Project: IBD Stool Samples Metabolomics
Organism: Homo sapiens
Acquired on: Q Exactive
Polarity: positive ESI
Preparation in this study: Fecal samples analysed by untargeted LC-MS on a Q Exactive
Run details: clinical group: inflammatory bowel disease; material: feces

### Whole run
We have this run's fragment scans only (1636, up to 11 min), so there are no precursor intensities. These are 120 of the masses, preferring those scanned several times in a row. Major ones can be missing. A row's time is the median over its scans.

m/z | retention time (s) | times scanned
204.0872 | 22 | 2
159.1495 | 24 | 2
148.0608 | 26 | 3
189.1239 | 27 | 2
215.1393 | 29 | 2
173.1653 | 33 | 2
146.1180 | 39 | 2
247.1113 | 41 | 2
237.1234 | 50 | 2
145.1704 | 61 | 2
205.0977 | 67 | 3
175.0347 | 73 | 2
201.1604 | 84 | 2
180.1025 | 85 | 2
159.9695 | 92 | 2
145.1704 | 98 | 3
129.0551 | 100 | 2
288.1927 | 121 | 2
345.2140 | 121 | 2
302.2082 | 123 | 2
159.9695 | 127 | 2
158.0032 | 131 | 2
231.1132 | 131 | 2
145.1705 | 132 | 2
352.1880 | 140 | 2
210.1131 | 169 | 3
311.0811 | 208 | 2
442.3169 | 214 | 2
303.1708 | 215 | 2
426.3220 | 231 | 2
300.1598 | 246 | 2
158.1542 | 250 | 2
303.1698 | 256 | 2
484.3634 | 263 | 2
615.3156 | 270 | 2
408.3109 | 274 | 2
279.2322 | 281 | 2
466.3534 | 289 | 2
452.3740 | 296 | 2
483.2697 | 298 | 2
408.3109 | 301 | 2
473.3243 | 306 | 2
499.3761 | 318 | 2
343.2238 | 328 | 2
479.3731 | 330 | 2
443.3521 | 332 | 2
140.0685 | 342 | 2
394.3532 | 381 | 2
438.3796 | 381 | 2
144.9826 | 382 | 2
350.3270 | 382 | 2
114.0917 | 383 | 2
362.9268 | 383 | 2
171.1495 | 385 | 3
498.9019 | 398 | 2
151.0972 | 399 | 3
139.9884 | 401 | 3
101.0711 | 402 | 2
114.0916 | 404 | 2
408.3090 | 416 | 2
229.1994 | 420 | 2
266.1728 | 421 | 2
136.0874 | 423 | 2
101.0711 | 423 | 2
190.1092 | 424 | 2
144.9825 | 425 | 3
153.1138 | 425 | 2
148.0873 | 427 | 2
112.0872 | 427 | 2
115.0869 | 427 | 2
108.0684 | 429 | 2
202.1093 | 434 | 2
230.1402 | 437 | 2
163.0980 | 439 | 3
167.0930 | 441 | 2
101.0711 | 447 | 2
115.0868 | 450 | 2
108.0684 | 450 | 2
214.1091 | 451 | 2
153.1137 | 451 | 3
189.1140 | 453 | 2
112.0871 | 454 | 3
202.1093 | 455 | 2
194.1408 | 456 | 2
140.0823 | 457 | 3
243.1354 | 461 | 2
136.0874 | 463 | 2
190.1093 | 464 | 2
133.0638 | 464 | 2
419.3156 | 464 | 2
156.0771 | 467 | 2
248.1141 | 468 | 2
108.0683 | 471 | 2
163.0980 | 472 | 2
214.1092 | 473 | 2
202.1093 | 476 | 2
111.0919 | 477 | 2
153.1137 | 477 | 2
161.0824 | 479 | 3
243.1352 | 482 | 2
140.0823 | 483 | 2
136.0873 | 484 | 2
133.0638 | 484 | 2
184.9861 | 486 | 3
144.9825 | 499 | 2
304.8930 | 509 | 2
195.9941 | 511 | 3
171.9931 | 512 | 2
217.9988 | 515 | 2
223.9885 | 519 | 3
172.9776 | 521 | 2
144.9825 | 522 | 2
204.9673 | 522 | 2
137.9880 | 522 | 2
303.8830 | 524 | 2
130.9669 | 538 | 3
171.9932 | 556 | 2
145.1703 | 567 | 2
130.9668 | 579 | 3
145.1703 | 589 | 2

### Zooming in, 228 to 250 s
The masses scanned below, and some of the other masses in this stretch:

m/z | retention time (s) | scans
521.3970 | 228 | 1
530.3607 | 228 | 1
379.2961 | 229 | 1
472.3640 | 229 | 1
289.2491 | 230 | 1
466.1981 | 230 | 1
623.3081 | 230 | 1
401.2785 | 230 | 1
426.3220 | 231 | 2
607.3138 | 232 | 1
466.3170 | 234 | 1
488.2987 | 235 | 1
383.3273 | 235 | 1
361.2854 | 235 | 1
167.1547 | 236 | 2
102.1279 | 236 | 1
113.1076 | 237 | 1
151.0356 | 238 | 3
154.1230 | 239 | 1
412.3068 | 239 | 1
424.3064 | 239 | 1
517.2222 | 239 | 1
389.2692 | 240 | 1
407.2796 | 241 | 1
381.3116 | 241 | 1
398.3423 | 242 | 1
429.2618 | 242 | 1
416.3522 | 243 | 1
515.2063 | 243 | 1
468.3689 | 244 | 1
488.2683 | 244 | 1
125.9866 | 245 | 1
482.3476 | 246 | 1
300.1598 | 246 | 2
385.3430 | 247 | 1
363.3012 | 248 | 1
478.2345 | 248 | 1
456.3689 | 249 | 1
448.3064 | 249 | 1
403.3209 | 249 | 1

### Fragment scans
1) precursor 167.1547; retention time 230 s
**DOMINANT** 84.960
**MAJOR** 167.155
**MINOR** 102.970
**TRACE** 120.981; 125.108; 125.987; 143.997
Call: Tentative composition C10H19N2+. This spectrum alone may not be enough to confirm it. Much of the strong signal is not assigned to this ion.

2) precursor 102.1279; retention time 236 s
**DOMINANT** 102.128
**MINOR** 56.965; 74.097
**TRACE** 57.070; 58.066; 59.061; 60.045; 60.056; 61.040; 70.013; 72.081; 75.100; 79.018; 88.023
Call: C6H16N+; most likely C6H15N as [M+H]+. No structure assigned.

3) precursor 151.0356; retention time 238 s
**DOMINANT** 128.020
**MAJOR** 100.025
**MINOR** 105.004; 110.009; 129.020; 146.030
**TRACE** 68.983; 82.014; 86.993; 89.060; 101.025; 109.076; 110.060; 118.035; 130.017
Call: Reads as magnesium adduct ion (MgC5H7N2O2+).

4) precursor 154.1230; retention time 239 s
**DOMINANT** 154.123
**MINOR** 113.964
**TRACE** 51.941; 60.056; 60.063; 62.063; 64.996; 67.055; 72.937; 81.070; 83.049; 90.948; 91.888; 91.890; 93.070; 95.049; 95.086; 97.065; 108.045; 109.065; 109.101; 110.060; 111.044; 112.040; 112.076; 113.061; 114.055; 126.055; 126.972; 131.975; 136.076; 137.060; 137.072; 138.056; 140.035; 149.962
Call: Tentative composition C9H16NO+.

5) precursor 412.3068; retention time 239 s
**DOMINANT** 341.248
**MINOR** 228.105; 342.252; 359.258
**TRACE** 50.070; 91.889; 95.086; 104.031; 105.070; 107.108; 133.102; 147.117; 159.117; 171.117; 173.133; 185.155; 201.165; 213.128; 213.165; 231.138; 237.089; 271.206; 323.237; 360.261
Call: Tentatively Norcholic acid, CC(CC(=O)O)C1CCC2C3C(O)CC4CC(O)CCC4(C)C3CC(O)C12C (C23H38O5, [M+NH4]+).
Structure candidates for C23H38O5 [M+NH4]+, most likely first: Norcholic acid, CC(CC(=O)O)C1CCC2C3C(O)CC4CC(O)CCC4(C)C3CC(O)C12C, p=59%; Noravicholic acid, CC(CC(=O)O)C1C(O)CC2C3C(O)CC4CC(O)CCC4(C)C3CCC21C, p=8%; CC(CCC(=O)O)C1CCC2C1C(O)CC1C2C(O)CC2CC(O)CCC21C, p=5%; CC12CCC(O)CC1CC(O)C1C2CC(O)C2(C)C(CCCC(=O)O)CCC12, p=3%; CC(CCC(=O)O)C1CCC2C3C(O)CC4CC(O)CCC4C3CC(O)C12C, p=3%; other, p=22%
Assigned peaks: 359.258 = C23H35O3+; 341.248 = C23H33O2+; 323.237 = C23H31O+; 213.165 = C16H21+; 213.128 = C15H17O+; 173.133 = C13H17+; 171.117 = C13H15+; 159.117 = C12H15+; 147.117 = C11H15+; 133.102 = C10H13+; 95.086 = C7H11+

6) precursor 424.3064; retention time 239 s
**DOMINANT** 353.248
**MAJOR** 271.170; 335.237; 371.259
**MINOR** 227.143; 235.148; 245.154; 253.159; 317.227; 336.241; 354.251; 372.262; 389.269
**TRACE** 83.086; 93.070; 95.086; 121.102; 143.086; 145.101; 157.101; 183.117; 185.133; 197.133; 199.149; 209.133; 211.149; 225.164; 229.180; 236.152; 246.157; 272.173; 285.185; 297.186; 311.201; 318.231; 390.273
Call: Tentatively 7-Ketodeoxycholic acid, CC(CCC(=O)O)C1CCC2C3C(=O)CC4CC(O)CCC4(C)C3CC(O)C12C (C24H38O5, [M+NH4]+).
Structure candidates for C24H38O5 [M+NH4]+, most likely first: 7-Ketodeoxycholic acid, CC(CCC(=O)O)C1CCC2C3C(=O)CC4CC(O)CCC4(C)C3CC(O)C12C, p=67%; other, p=33%
Assigned peaks: 389.269 = C24H37O4+; 371.259 = C24H35O3+; 353.248 = C24H33O2+; 335.237 = C24H31O+; 311.201 = C21H27O2+; 229.180 = C13H25O3+; 227.143 = C16H19O+; 225.164 = C17H21+; 211.149 = C16H19+; 209.133 = C16H17+; 199.149 = C15H19+; 197.133 = C15H17+; 185.133 = C14H17+; 157.101 = C12H13+; 145.101 = C11H13+; 143.086 = C11H11+; 95.086 = C7H11+

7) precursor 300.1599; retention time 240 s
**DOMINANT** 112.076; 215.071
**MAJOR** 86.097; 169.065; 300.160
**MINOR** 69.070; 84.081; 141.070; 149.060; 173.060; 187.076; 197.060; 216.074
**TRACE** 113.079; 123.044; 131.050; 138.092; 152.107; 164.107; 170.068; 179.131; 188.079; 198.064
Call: Tentatively O=C(C=CC=CC=Cc1ccc(O)c(O)c1)N1CCCCC1 (C18H21NO3, [M+H]+).
Structure candidates for C18H21NO3 [M+H]+, most likely first: O=C(C=CC=CC=Cc1ccc(O)c(O)c1)N1CCCCC1, p=56%; other, p=44%
Assigned peaks: 300.160 = C18H22NO3+ precursor; 215.071 = C13H11O3+; 197.060 = C13H9O2+; 187.076 = C12H11O2+; 173.060 = C11H9O2+; 169.065 = C12H9O+; 164.107 = C10H14NO+; 149.060 = C9H9O2+; 141.070 = C11H9+; 138.092 = C8H12NO+; 131.050 = C9H7O+; 123.044 = C7H7O2+; 112.076 = C6H10NO+; 86.097 = C5H12N+; 84.081 = C5H10N+; 69.070 = C5H9+

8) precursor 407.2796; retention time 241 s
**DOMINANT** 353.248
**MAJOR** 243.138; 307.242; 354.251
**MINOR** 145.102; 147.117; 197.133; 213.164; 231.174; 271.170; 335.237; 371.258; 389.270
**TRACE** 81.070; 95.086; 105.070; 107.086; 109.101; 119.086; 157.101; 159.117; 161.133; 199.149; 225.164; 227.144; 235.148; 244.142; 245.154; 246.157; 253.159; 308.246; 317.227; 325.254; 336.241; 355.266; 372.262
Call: Appears at about the same time as scan 6, and together they fit one molecule, C24H38O5, as [M+NH4]+ there and [M+H]+ here. Without that clue: Putatively 3-alpha-7-beta-12-keto (C24H38O5, [M+H]+): O=C(O)CCC(C)C1CCC2C3C(O)CC4CC(O)CCC4(C)C3CC(=O)C12C.
Assigned peaks: 389.270 = C24H37O4+; 371.258 = C24H35O3+; 353.248 = C24H33O2+; 335.237 = C24H31O+; 325.254 = C23H33O+; 317.227 = C24H29+; 307.242 = C23H31+; 245.154 = C16H21O2+; 231.174 = C16H23O+; 213.164 = C16H21+; 199.149 = C15H19+; 197.133 = C15H17+; 161.133 = C12H17+; 159.117 = C12H15+; 157.101 = C12H13+; 147.117 = C11H15+; 145.102 = C11H13+; 119.086 = C9H11+; 109.101 = C8H13+; 107.086 = C8H11+; 105.070 = C8H9+; 95.086 = C7H11+; 81.070 = C6H9+

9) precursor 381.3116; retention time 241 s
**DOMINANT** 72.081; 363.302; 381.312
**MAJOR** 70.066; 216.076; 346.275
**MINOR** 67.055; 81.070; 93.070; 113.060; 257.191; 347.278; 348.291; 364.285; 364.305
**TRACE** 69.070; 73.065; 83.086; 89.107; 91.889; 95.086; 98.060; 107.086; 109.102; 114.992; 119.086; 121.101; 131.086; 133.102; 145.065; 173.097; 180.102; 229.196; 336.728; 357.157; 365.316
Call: C22H41N2O3+; most likely C22H40N2O3 as [M+H]+. No structure assigned.
Structure candidates for C22H40N2O3 [M+H]+, most likely first: CCCCCC(O)C=CC1CCC(=O)C1CCCCC(=O)NCCCCN (in silico), p=10%; other, p=90%
Assigned peaks: 381.312 = C22H41N2O3+ precursor; 364.285 = C22H38NO3+; 363.302 = C22H39N2O2+; 346.275 = C22H36NO2+; 180.102 = C10H14NO2+; 173.097 = C12H13O+; 145.065 = C10H9O+; 133.102 = C10H13+; 131.086 = C10H11+; 121.101 = C9H13+; 119.086 = C9H11+; 113.060 = C6H9O2+; 109.102 = C8H13+; 107.086 = C8H11+; 98.060 = C5H8NO+; 95.086 = C7H11+; 93.070 = C7H9+; 89.107 = C4H13N2+; 83.086 = C6H11+; 81.070 = C6H9+; 73.065 = C4H9O+; 72.081 = C4H10N+; 70.066 = C4H8N+; 69.070 = C5H9+; 67.055 = C5H7+

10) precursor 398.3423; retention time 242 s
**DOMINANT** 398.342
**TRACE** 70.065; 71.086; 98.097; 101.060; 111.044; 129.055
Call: Tentative composition C27H44NO+. A better scan would help confirm this.

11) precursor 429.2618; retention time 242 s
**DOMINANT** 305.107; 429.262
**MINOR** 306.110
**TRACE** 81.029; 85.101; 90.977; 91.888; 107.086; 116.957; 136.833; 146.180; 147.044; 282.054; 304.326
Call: Comes out with scan 8, and the two masses fit one molecule, C24H38O5, as [M+H]+ there and [M+Na]+ here. So this ion is probably C24H38NaO5+.

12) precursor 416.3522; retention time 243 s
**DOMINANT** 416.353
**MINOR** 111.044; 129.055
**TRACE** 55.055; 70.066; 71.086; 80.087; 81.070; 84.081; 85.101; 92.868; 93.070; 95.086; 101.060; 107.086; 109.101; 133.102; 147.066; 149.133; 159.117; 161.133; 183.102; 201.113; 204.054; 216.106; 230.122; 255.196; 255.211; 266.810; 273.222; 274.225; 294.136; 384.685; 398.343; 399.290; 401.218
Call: Tentative composition C27H46NO2+.
Assigned peaks: 416.353 = C27H46NO2+ precursor; 398.343 = C27H44NO+; 273.222 = C19H29O+; 255.211 = C19H27+; 161.133 = C12H17+; 159.117 = C12H15+; 149.133 = C11H17+; 133.102 = C10H13+; 111.044 = C6H7O2+; 109.101 = C8H13+; 107.086 = C8H11+; 101.060 = C5H9O2+; 95.086 = C7H11+; 93.070 = C7H9+; 85.101 = C6H13+; 84.081 = C5H10N+; 81.070 = C6H9+; 71.086 = C5H11+; 70.066 = C4H8N+; 55.055 = C4H7+

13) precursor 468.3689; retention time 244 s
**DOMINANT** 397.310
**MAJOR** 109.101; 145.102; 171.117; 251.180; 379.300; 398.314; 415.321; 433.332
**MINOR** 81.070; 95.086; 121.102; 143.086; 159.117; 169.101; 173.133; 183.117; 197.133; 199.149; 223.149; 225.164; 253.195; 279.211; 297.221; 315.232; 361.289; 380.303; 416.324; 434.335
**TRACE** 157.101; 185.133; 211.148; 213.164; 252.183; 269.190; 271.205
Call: C27H50NO5+; most likely C27H46O5 as [M+NH4]+. No structure assigned.
Assigned peaks: 433.332 = C27H45O4+; 415.321 = C27H43O3+; 397.310 = C27H41O2+; 379.300 = C27H39O+; 253.195 = C19H25+; 251.180 = C19H23+; 225.164 = C17H21+; 223.149 = C17H19+; 213.164 = C16H21+; 211.148 = C16H19+; 199.149 = C15H19+; 197.133 = C15H17+; 185.133 = C14H17+; 183.117 = C14H15+; 173.133 = C13H17+; 171.117 = C13H15+; 169.101 = C13H13+; 159.117 = C12H15+; 157.101 = C12H13+; 145.102 = C11H13+; 143.086 = C11H11+; 121.102 = C9H13+; 109.101 = C8H13+; 95.086 = C7H11+; 81.070 = C6H9+

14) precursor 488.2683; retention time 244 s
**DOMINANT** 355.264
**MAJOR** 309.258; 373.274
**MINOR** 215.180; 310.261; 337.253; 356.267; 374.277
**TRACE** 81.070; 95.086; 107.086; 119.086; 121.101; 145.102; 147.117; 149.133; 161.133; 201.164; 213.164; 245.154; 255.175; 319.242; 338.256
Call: C24H42NO7S+; most likely C24H38O7S as [M+NH4]+. No structure assigned.

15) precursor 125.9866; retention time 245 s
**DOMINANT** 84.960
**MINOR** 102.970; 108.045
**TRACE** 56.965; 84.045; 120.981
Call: Reads as calcium adduct ion (CaC3H4NO2+).

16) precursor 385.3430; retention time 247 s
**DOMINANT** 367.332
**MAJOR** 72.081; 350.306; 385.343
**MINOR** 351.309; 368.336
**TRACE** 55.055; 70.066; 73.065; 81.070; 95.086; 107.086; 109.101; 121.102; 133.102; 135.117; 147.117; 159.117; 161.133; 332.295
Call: C22H45N2O3+; most likely C22H44N2O3 as [M+H]+. No structure assigned.
Assigned peaks: 385.343 = C22H45N2O3+ precursor; 367.332 = C22H43N2O2+; 350.306 = C22H40NO2+; 161.133 = C12H17+; 135.117 = C10H15+; 121.102 = C9H13+; 109.101 = C8H13+; 107.086 = C8H11+; 95.086 = C7H11+; 81.070 = C6H9+; 72.081 = C4H10N+

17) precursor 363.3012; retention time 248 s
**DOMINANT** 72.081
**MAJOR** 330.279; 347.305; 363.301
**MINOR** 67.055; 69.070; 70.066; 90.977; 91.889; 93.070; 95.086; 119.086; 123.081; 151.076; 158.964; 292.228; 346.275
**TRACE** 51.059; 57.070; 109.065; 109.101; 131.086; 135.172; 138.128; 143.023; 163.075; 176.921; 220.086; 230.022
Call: Ion formula C22H39N2O2+; adduct and structure open.
Assigned peaks: 363.301 = C22H39N2O2+ precursor; 346.275 = C22H36NO2+; 292.228 = C18H30NO2+; 163.075 = C10H11O2+; 151.076 = C9H11O2+; 138.128 = C9H16N+; 131.086 = C10H11+; 123.081 = C8H11O+; 119.086 = C9H11+; 109.101 = C8H13+; 109.065 = C7H9O+; 95.086 = C7H11+; 93.070 = C7H9+; 72.081 = C4H10N+; 70.066 = C4H8N+; 69.070 = C5H9+; 67.055 = C5H7+; 57.070 = C4H9+

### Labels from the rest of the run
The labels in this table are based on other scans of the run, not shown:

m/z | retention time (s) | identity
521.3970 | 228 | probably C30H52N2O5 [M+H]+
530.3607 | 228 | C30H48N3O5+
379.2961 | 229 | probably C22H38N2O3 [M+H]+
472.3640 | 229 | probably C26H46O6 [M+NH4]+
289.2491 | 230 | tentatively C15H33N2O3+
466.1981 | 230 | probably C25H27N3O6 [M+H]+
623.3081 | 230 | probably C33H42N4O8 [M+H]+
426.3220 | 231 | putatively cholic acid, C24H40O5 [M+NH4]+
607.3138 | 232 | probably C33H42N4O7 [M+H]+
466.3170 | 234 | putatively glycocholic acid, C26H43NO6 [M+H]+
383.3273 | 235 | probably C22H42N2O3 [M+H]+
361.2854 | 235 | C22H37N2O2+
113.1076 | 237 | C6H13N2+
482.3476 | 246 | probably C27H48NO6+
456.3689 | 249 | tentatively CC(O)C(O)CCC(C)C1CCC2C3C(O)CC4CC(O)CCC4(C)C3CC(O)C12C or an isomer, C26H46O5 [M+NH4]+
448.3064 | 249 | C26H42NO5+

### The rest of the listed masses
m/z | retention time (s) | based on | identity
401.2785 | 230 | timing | probably [M+Na]+ of the molecule that gives 379.2961 (C22H38N2O3)
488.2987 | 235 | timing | probably [M+Na]+ of the molecule that gives 466.3170 (putatively glycocholic acid)
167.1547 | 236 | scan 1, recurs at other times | tentatively C10H19N2+ (the spectrum may be mixed) (perhaps background, or a peak's tail)
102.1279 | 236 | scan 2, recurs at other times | probably C6H15N [M+H]+ (perhaps background, or a peak's tail)
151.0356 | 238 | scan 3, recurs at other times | probably a magnesium adduct ion (perhaps background, or a peak's tail)
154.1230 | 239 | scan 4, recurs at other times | tentatively C9H16NO+ (perhaps background, or a peak's tail)
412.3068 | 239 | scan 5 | tentatively Norcholic acid, C23H38O5 [M+NH4]+
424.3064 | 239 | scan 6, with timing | tentatively 7-Ketodeoxycholic acid, C24H38O5 [M+NH4]+, though it may just be [M+NH4]+ of the molecule that gives 407.2796 (putatively 3-alpha-7-beta-12-keto)
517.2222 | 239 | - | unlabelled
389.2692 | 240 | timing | probably [M+H-H2O]+ of the molecule that gives 407.2796 (putatively 3-alpha-7-beta-12-keto)
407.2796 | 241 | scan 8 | putatively 3-alpha-7-beta-12-keto, C24H38O5 [M+H]+
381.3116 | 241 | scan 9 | probably C22H40N2O3 [M+H]+
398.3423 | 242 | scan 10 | tentatively C27H44NO+
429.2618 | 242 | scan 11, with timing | probably [M+Na]+ of the molecule that gives 407.2796 (putatively 3-alpha-7-beta-12-keto)
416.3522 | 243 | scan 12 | tentatively C27H46NO2+
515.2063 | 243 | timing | probably [M+2Na-H]+ of the molecule that gives 488.2683 (C24H38O7S)
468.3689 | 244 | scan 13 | probably C27H46O5 [M+NH4]+
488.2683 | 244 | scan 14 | probably C24H38O7S [M+NH4]+
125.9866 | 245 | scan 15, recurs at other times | probably a calcium adduct ion (perhaps background, or a peak's tail)
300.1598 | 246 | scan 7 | tentatively O=C(C=CC=CC=Cc1ccc(O)c(O)c1)N1CCCCC1, C18H21NO3 [M+H]+
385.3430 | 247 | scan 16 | probably C22H44N2O3 [M+H]+
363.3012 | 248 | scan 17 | C22H39N2O2+
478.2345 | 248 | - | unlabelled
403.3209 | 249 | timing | probably [M+H-2H2O]+ of the molecule that gives 456.3689 (C26H46O5)

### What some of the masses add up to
- At 229 s, 2 masses probably come from one molecule, C22H38N2O3: 379.2961 [M+H]+ and 401.2785 [M+Na]+.
- At 234 s, 2 masses probably come from one molecule, putatively glycocholic acid (C26H43NO6): 466.3170 [M+H]+ and 488.2987 [M+Na]+.
- At 241 s, 3 masses probably come from one molecule, putatively 3-alpha-7-beta-12-keto (C24H38O5): 407.2796 [M+H]+, 429.2618 [M+Na]+ and 389.2692 [M+H-H2O]+.
- At 244 s, 2 masses probably come from one molecule, C24H38O7S: 488.2683 [M+NH4]+ and 515.2063 [M+2Na-H]+.
- At 249 s, 2 masses probably come from one molecule, tentatively CC(O)C(O)CCC(C)C1CCC2C3C(O)CC4CC(O)CCC4(C)C3CC(O)C12C or an isomer (C26H46O5): 456.3689 [M+NH4]+ and 403.3209 [M+H-2H2O]+.